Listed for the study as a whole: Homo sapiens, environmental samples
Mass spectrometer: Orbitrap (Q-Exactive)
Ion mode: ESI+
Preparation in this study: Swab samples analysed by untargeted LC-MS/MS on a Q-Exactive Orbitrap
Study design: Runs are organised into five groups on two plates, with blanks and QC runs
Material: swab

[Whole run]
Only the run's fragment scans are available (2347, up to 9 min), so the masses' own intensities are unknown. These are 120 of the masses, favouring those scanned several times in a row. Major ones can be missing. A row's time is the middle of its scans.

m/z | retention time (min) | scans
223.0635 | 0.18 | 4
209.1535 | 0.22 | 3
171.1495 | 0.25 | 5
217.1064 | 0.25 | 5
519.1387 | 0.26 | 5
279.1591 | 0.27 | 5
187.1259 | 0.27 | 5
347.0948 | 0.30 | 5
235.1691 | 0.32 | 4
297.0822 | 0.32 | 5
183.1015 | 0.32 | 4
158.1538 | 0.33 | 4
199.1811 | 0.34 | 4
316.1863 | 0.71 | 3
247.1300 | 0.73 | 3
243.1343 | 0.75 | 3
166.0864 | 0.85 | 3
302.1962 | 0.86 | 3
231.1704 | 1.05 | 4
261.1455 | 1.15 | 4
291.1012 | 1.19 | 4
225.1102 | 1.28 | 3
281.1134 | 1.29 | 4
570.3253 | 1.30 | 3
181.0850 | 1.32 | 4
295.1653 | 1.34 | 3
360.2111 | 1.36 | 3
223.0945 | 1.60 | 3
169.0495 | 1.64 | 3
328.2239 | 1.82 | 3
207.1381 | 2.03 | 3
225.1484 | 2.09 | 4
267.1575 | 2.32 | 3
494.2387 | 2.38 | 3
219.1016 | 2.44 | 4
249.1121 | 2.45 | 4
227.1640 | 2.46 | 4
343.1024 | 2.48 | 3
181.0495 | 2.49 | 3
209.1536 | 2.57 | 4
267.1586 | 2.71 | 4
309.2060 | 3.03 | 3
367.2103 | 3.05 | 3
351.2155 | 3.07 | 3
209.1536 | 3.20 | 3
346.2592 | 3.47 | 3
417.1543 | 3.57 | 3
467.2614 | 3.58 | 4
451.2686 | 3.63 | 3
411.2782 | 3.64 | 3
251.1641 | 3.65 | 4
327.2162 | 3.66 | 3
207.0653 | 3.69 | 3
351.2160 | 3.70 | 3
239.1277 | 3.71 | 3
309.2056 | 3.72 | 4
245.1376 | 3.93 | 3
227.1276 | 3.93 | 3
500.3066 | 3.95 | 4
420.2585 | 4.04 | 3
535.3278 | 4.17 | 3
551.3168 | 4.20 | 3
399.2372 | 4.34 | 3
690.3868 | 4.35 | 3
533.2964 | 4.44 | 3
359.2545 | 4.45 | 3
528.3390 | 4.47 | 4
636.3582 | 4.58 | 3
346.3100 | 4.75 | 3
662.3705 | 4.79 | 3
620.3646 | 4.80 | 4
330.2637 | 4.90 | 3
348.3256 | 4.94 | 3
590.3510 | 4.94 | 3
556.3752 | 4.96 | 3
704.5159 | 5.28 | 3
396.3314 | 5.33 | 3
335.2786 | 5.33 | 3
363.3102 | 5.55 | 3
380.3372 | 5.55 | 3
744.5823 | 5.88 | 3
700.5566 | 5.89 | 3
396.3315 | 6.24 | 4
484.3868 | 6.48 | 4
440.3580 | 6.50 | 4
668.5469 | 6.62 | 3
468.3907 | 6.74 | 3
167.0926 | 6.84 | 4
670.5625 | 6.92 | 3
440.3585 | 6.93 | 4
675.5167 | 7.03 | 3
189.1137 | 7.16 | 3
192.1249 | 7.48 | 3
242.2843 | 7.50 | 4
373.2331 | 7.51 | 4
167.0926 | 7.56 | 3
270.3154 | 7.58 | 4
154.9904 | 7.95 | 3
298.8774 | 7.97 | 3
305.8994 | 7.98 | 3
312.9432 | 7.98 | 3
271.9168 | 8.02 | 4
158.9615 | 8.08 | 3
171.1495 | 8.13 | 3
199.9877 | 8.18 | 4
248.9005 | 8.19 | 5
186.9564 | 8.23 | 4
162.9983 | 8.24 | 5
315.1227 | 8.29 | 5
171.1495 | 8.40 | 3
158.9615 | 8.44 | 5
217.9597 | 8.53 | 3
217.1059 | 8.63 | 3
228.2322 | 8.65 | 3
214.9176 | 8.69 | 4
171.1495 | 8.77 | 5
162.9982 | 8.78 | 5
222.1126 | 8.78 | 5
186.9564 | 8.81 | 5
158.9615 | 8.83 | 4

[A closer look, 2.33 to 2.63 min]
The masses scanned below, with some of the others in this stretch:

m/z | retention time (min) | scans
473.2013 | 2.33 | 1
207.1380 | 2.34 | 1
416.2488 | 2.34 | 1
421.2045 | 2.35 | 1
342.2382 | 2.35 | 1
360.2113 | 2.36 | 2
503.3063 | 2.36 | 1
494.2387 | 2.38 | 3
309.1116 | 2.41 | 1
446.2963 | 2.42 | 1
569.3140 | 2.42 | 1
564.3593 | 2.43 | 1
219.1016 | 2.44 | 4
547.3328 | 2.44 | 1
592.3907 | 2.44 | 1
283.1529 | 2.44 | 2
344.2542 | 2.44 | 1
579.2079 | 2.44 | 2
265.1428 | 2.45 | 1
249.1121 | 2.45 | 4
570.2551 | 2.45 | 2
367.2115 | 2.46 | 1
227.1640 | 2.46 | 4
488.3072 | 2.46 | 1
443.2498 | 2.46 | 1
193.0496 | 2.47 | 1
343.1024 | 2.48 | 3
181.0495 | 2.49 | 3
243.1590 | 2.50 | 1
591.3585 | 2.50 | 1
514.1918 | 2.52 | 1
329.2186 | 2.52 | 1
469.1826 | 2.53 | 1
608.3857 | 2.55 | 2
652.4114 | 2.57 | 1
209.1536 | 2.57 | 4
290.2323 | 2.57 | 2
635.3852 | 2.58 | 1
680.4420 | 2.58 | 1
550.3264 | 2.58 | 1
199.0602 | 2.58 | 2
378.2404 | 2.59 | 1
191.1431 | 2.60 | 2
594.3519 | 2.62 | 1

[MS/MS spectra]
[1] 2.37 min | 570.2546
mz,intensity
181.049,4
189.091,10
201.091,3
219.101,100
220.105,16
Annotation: [M+NH4]+ of C27H36O12; a weak lead is 5'-Methoxyisolariciresinol 3alpha-O-beta-glucopyranoside, COc1cc2c(cc1O)C(c1cc(OC)c(O)c(OC)c1)C(COC1OC(CO)C(O)C(O)C1O)C(CO)C2 or something close to it. Confidence 0.53. Class: Lignan glycosides.
Peaks: m/z 219.101 C13H15O3+; m/z 189.091 C12H13O2+; m/z 181.049 C9H9O4+
Possible structures for C27H36O12 [M+NH4]+ (probability): 5'-Methoxyisolariciresinol 3alpha-O-beta-glucopyranoside, COc1cc2c(cc1O)C(c1cc(OC)c(O)c(OC)c1)C(COC1OC(CO)C(O)C(O)C1O)C(CO)C2: 0.18; Lyoniside, COc1cc(C2c3c(cc(OC)c(O)c3OC)CC(CO)C2COC2OCC(O)C(O)C2O)cc(OC)c1O: 0.13; none of these: 0.69

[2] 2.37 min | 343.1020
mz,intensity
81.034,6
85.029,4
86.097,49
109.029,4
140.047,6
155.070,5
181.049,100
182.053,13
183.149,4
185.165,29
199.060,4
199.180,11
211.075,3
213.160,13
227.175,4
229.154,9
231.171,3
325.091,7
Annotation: Losses from the precursor: C6H10O5 to 181.049. Low-mass fragments fit 86.097 C5H12N+, 81.034 C5H5O+. Often a marker: 86.097 (leucine or isoleucine immonium); isomers are possible.

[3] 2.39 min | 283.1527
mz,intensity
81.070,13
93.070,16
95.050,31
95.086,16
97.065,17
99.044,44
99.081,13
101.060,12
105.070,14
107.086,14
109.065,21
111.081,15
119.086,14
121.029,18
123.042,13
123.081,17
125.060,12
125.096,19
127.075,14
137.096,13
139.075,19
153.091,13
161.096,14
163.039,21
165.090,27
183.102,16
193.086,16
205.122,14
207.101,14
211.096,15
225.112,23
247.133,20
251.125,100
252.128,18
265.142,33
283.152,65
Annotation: Losses from the precursor: H2O to 265.142, 2 H2O to 247.133, C6H10O4 to 137.096. Low-mass fragments fit 137.096 C9H13O+, 127.075 C7H11O2+, 125.096 C8H13O+, 125.060 C7H9O2+, 123.081 C8H11O+, 119.086 C9H11+, 111.081 C7H11O+, 109.065 C7H9O+, 107.086 C8H11+, 105.070 C8H9+, 101.060 C5H9O2+, 99.081 C6H11O+, 99.044 C5H7O2+, 97.065 C6H9O+, 95.086 C7H11+, 95.050 C6H7O+, 93.070 C7H9+, 81.070 C6H9+.

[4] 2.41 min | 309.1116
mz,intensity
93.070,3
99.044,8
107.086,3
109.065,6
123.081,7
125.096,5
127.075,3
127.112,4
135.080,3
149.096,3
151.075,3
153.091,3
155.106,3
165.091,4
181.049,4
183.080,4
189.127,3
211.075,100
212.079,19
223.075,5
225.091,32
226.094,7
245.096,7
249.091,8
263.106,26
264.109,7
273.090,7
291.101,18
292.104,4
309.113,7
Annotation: Tentative composition C19H17O4+. Confidence 0.58.
Peaks: m/z 309.113 precursor; m/z 291.101 C19H15O3+; m/z 273.090 C19H13O2+; m/z 263.106 C18H15O2+; m/z 249.091 C17H13O2+; m/z 245.096 C18H13O+; m/z 225.091 C15H13O2+; m/z 223.075 C15H11O2+; m/z 211.075 C14H11O2+; m/z 183.080 C13H11O+; m/z 123.081 C8H11O+; m/z 109.065 C7H9O+; m/z 99.044 C5H7O2+
Possible structures for C19H16O4 [M+H]+ (probability): O=C1C=Cc2ccc(O)c(c2)-c2cc(ccc2O)CCC(=O)C1 (in silico): 0.07; O=C1C=CC(=O)Cc2ccc(O)c(c2)-c2cc(ccc2O)CC1 (in silico): 0.04; none of these: 0.89

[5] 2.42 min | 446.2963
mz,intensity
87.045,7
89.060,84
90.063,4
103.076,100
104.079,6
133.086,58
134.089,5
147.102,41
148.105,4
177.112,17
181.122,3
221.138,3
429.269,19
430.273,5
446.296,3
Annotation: [M+NH4]+ of C19H40O10, probably nonaethylene glycol monomethyl ether, COCCOCCOCCOCCOCCOCCOCCOCCOCCO. Confidence 0.73. Class: Organooxygen compounds.
Peaks: m/z 446.296 precursor; m/z 429.269 C19H41O10+; m/z 177.112 C8H17O4+; m/z 147.102 C7H15O3+ (*CCOCCOCCOC); m/z 133.086 C6H13O3+; m/z 103.076 C5H11O2+ (*CCOCCOC); m/z 89.060 C4H9O2+; m/z 87.045 C4H7O2+
Possible structures for C19H40O10 [M+NH4]+ (probability): nonaethylene glycol monomethyl ether, COCCOCCOCCOCCOCCOCCOCCOCCOCCO: 0.73; none of these: 0.27

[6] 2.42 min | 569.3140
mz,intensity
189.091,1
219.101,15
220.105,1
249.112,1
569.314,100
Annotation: [M+Na]+ of C24H50O13, probably dodecaethylene glycol, OCCOCCOCCOCCOCCOCCOCCOCCOCCOCCOCCOCCO. Confidence 0.78. Class: Organooxygen compounds. This ion alone may not settle the call.
Peaks: m/z 569.314 precursor; m/z 249.112 C14H17O4+; m/z 219.101 C13H15O3+; m/z 189.091 C12H13O2+

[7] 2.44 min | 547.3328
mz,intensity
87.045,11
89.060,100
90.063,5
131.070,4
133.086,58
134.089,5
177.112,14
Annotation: Appears at about the same time as scan 6, and the two masses fit one molecule, C24H50O13, as [M+Na]+ there and [M+H]+ here. [M+H]+ of C24H50O13, probably dodecaethylene glycol, OCCOCCOCCOCCOCCOCCOCCOCCOCCOCCOCCOCCO. Confidence 0.84. Class: Organooxygen compounds.
Peaks: m/z 177.112 C8H17O4+ (*CCOCCOCCOCCO); m/z 133.086 C6H13O3+ (*CCOCCOCCO); m/z 89.060 C4H9O2+ (*CCOCCO); m/z 87.045 C4H7O2+
Possible structures for C24H50O13 [M+H]+ (probability): dodecaethylene glycol, OCCOCCOCCOCCOCCOCCOCCOCCOCCOCCOCCOCCO: 0.84; none of these: 0.16

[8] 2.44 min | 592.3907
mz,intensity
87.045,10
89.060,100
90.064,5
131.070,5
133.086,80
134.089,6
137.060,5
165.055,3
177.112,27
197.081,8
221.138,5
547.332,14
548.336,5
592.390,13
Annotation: C26H58NO13+; most likely C26H54O13 as [M+NH4]+. No structure assigned. Confidence 0.77.
Peaks: m/z 592.390 precursor; m/z 547.332 C24H51O13+; m/z 221.138 C10H21O5+; m/z 197.081 C10H13O4+; m/z 177.112 C8H17O4+; m/z 137.060 C8H9O2+; m/z 133.086 C6H13O3+; m/z 131.070 C6H11O3+; m/z 89.060 C4H9O2+; m/z 87.045 C4H7O2+
Possible structures for C26H54O13 [M+NH4]+ (probability): CCOCCOCCOCCOCCOCCOCCOCCOCCOCCOCCOCCOCCO: 0.43; OCCOCCOCCOCCOCCOCCCCOCCOCCOCCOCCOCCOCCO: 0.05; none of these: 0.52

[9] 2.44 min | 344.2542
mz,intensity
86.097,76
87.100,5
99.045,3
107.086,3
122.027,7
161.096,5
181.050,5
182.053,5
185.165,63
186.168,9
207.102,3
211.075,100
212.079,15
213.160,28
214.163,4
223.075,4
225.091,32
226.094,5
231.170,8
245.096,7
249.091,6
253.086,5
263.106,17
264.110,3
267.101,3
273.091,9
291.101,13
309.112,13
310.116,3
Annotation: Tentative composition C17H34N3O4+. Much of the strong signal is not assigned to this ion.

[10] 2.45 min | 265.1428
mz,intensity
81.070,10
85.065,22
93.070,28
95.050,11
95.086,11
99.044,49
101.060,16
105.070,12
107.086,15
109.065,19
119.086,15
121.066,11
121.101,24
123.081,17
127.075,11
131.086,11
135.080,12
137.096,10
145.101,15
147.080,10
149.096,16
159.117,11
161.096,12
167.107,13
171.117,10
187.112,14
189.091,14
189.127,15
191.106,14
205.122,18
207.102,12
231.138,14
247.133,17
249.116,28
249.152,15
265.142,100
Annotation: Losses from the precursor: H2O to 247.133, C2H4O2 to 205.122, C6H10O4 to 119.086. Low-mass fragments fit 171.117 C13H15+, 159.117 C12H15+, 149.096 C10H13O+, 145.101 C11H13+, 137.096 C9H13O+, 135.080 C9H11O+, 131.086 C10H11+, 127.075 C7H11O2+, 123.081 C8H11O+, 121.101 C9H13+, 119.086 C9H11+, 109.065 C7H9O+, 107.086 C8H11+, 105.070 C8H9+, 101.060 C5H9O2+, 99.044 C5H7O2+, 95.086 C7H11+, 95.050 C6H7O+, 93.070 C7H9+, 85.065 C5H9O+, 81.070 C6H9+.

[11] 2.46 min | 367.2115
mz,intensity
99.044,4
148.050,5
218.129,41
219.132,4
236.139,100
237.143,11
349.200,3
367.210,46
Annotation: Tentative composition C20H31O6+. A better scan would help confirm this.

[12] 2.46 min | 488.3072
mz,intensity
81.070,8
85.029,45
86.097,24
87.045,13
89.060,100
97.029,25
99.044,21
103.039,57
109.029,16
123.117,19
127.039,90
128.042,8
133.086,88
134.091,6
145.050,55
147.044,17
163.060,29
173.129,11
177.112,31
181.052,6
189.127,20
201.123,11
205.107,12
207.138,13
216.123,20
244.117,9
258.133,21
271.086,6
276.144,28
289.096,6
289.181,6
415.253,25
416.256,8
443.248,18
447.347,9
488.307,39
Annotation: Composition C21H46NO11+; not identified further. A better scan would help confirm this. Confidence 0.92.
Peaks: m/z 488.307 precursor; m/z 443.248 C19H39O11+; m/z 415.253 C18H39O10+; m/z 258.133 C12H20NO5+; m/z 244.117 C11H18NO5+; m/z 216.123 C10H18NO4+; m/z 207.138 C13H19O2+; m/z 205.107 C9H17O5+; m/z 189.127 C13H17O+; m/z 177.112 C8H17O4+; m/z 163.060 C6H11O5+; m/z 147.044 C9H7O2+; m/z 145.050 C6H9O4+; m/z 133.086 C6H13O3+; m/z 127.039 C6H7O3+; m/z 123.117 C9H15+; m/z 109.029 C6H5O2+; m/z 103.039 C4H7O3+; m/z 99.044 C5H7O2+; m/z 97.029 C5H5O2+; m/z 89.060 C4H9O2+; m/z 87.045 C4H7O2+; m/z 85.029 C4H5O2+; m/z 81.070 C6H9+

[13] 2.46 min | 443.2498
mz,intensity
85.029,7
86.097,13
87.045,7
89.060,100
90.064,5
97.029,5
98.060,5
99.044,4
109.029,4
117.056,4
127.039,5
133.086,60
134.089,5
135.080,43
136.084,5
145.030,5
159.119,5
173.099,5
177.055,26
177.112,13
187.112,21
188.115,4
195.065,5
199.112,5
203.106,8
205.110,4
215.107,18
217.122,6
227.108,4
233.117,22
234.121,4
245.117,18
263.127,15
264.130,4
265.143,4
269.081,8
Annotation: Ranked ion formulas (unconfirmed): C20H35N4O7+, score 0.19. Low-mass fragments fit 135.080 C9H11O+, 133.086 C6H13O3+, 97.029 C5H5O2+, 89.060 C4H9O2+, 87.045 C4H7O2+, 86.097 C5H12N+, 85.029 C4H5O2+. Often a marker: 133.086 (polyethylene glycol unit), 89.060 (polyethylene glycol unit); isomers are possible.

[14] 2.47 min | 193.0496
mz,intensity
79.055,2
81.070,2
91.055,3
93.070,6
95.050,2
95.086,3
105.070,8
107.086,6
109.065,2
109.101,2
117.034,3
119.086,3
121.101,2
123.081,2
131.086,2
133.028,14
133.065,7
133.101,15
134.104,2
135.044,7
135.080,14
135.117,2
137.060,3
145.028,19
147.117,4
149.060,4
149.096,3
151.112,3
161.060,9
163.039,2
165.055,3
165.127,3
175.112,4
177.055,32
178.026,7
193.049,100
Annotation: Composition C10H9O4+; not identified further.

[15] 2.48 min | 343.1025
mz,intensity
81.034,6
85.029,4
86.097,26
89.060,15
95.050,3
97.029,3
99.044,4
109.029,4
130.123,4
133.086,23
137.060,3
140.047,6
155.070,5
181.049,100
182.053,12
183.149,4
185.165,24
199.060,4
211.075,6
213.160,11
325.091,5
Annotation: Losses from the precursor: C6H10O5 to 181.049. Low-mass fragments fit 155.070 C8H11O3+, 133.086 C6H13O3+, 89.060 C4H9O2+, 86.097 C5H12N+, 81.034 C5H5O+. Often a marker: 133.086 (polyethylene glycol unit), 86.097 (leucine or isoleucine immonium); isomers are possible.

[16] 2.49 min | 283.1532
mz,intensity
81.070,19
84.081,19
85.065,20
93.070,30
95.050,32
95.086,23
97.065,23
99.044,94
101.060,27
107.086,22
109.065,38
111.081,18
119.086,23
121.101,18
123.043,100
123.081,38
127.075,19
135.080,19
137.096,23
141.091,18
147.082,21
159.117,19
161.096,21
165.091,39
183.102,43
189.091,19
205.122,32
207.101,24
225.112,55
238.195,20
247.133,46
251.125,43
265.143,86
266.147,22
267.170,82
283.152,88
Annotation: Losses from the precursor: H2O to 265.143, 2 H2O to 247.133, C6H10O4 to 137.096, C6H10O5 to 121.101. Low-mass fragments fit 159.117 C12H15+, 137.096 C9H13O+, 135.080 C9H11O+, 127.075 C7H11O2+, 123.081 C8H11O+, 121.101 C9H13+, 119.086 C9H11+, 111.081 C7H11O+, 109.065 C7H9O+, 107.086 C8H11+, 101.060 C5H9O2+, 99.044 C5H7O2+, 97.065 C6H9O+, 95.086 C7H11+, 95.050 C6H7O+, 93.070 C7H9+, 85.065 C5H9O+, 84.081 C5H10N+, 81.070 C6H9+. Often a marker: 84.081 (lysine or pipecolate immonium); isomers are possible.

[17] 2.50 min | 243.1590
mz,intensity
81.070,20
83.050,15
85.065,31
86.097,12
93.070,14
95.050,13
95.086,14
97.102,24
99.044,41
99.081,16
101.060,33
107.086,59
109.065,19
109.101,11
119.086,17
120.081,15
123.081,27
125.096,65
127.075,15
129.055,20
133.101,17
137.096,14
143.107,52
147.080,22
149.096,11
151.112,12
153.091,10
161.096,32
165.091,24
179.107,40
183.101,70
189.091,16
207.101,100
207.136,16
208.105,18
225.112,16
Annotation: Losses from the precursor: C6H10O4 to 97.102. Low-mass fragments fit 143.107 C8H15O2+, 137.096 C9H13O+, 129.055 C6H9O3+, 127.075 C7H11O2+, 125.096 C8H13O+, 123.081 C8H11O+, 120.081 C8H10N+, 109.101 C8H13+, 109.065 C7H9O+, 107.086 C8H11+, 101.060 C5H9O2+, 99.081 C6H11O+, 99.044 C5H7O2+, 97.102 C7H13+, 95.086 C7H11+, 95.050 C6H7O+, 93.070 C7H9+, 86.097 C5H12N+, 85.065 C5H9O+, 83.050 C5H7O+, 81.070 C6H9+.

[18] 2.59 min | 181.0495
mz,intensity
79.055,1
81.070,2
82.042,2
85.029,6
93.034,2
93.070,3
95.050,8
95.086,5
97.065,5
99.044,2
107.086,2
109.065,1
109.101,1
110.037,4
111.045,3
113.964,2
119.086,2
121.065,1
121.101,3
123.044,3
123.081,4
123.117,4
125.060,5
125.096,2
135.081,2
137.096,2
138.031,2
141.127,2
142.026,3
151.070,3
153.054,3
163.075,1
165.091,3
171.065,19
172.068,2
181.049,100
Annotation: Composition C9H9O4+; not identified further. May be an in-source fragment. Confidence 1.00.
Peaks: m/z 181.049 precursor; m/z 153.054 C8H9O3+; m/z 142.026 C6H6O4+•; m/z 138.031 C7H6O3+•; m/z 125.060 C7H9O2+; m/z 123.044 C7H7O2+; m/z 111.045 C6H7O2+; m/z 110.037 C6H6O2+•; m/z 109.065 C7H9O+; m/z 99.044 C5H7O2+; m/z 97.065 C6H9O+; m/z 95.050 C6H7O+; m/z 93.070 C7H9+; m/z 93.034 C6H5O+; m/z 85.029 C4H5O2+; m/z 81.070 C6H9+; m/z 79.055 C6H7+

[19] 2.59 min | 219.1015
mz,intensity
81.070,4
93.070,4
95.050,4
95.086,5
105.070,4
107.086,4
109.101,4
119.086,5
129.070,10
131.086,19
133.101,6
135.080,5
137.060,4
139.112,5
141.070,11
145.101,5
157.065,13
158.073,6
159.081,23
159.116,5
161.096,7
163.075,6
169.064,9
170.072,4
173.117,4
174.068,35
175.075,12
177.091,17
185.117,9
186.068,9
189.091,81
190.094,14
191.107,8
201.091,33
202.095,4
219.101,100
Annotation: Composition C13H15O3+; not identified further. Confidence 1.00.
Peaks: m/z 219.101 precursor; m/z 201.091 C13H13O2+; m/z 191.107 C12H15O2+; m/z 189.091 C12H13O2+; m/z 186.068 C12H10O2+•; m/z 177.091 C11H13O2+; m/z 175.075 C11H11O2+; m/z 174.068 C11H10O2+•; m/z 169.064 C12H9O+; m/z 163.075 C10H11O2+; m/z 161.096 C11H13O+; m/z 159.081 C11H11O+; m/z 157.065 C11H9O+; m/z 145.101 C11H13+; m/z 141.070 C11H9+; m/z 137.060 C8H9O2+; m/z 135.080 C9H11O+; m/z 133.101 C10H13+; m/z 131.086 C10H11+; m/z 129.070 C10H9+; m/z 119.086 C9H11+; m/z 107.086 C8H11+; m/z 105.070 C8H9+; m/z 95.086 C7H11+; m/z 95.050 C6H7O+; m/z 93.070 C7H9+; m/z 81.070 C6H9+

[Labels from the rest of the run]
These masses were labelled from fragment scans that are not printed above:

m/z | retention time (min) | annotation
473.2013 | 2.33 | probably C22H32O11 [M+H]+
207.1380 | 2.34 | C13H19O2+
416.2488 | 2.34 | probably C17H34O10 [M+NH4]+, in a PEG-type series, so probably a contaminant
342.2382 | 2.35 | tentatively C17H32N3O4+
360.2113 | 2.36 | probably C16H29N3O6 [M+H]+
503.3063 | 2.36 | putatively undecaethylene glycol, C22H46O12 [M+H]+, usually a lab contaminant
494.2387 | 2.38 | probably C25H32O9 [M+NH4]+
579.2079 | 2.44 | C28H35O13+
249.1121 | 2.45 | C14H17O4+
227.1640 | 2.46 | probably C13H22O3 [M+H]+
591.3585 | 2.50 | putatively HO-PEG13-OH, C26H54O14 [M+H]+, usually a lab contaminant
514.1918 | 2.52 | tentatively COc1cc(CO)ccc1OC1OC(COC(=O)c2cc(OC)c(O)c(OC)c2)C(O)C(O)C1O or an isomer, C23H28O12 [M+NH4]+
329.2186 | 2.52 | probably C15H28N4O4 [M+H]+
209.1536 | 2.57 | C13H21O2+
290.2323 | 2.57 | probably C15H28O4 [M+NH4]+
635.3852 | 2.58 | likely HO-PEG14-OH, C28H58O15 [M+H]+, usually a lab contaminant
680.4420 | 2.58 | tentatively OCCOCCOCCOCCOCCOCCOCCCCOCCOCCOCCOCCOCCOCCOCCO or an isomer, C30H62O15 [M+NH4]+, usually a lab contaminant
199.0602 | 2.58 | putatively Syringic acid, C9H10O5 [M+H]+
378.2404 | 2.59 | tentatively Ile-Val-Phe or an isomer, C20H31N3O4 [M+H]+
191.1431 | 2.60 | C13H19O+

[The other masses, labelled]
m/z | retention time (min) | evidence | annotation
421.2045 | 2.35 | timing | probably [M+Na]+ of the molecule that gives 416.2488 (C17H34O10), in a PEG-type series, so probably a contaminant
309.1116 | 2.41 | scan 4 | tentatively C19H17O4+
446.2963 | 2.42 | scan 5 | likely nonaethylene glycol monomethyl ether, C19H40O10 [M+NH4]+, usually a lab contaminant
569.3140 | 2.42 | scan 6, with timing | probably [M+Na]+ of the molecule that gives 547.3328 (likely dodecaethylene glycol), usually a lab contaminant
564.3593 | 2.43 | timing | probably [M+NH4]+ of the molecule that gives 547.3328 (likely dodecaethylene glycol), usually a lab contaminant
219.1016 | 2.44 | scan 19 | C13H15O3+
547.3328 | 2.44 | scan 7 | likely dodecaethylene glycol, C24H50O13 [M+H]+, usually a lab contaminant
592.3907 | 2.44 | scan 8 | probably C26H54O13 [M+NH4]+, in a PEG-type series, so probably a contaminant
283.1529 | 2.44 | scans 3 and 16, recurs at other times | unlabelled (perhaps background, or a peak's tail)
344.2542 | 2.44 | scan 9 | tentatively C17H34N3O4+ (the spectrum may be mixed)
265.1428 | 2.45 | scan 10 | unlabelled
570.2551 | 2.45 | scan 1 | tentatively 5'-Methoxyisolariciresinol 3alpha-O-beta-glucopyranoside or an isomer, C27H36O12 [M+NH4]+
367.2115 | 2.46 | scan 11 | tentatively C20H31O6+
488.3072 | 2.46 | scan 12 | probably C21H46NO11+
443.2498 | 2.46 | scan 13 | unlabelled
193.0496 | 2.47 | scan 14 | probably C10H9O4+
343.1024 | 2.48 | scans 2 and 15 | unlabelled
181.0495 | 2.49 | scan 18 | C9H9O4+
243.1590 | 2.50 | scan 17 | unlabelled
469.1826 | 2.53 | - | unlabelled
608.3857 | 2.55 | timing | probably [M+NH4]+ of the molecule that gives 591.3585 (putatively HO-PEG13-OH), usually a lab contaminant
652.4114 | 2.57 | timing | probably [M+NH4]+ of the molecule that gives 635.3852 (likely HO-PEG14-OH), usually a lab contaminant
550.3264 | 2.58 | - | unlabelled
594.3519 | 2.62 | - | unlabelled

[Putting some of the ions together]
- At 2.34 min, 2 masses probably come from one molecule, C17H34O10, in a PEG-type series, so probably a contaminant: 416.2488 [M+NH4]+ and 421.2045 [M+Na]+.
- At 2.44 min, 3 masses probably come from one molecule, likely dodecaethylene glycol (C24H50O13), usually a lab contaminant: 547.3328 [M+H]+, 569.3140 [M+Na]+ and 564.3593 [M+NH4]+.
- At 2.50 min, 2 masses probably come from one molecule, putatively HO-PEG13-OH (C26H54O14), usually a lab contaminant: 591.3585 [M+H]+ and 608.3857 [M+NH4]+.
- At 2.58 min, 2 masses probably come from one molecule, likely HO-PEG14-OH (C28H58O15), usually a lab contaminant: 635.3852 [M+H]+ and 652.4114 [M+NH4]+.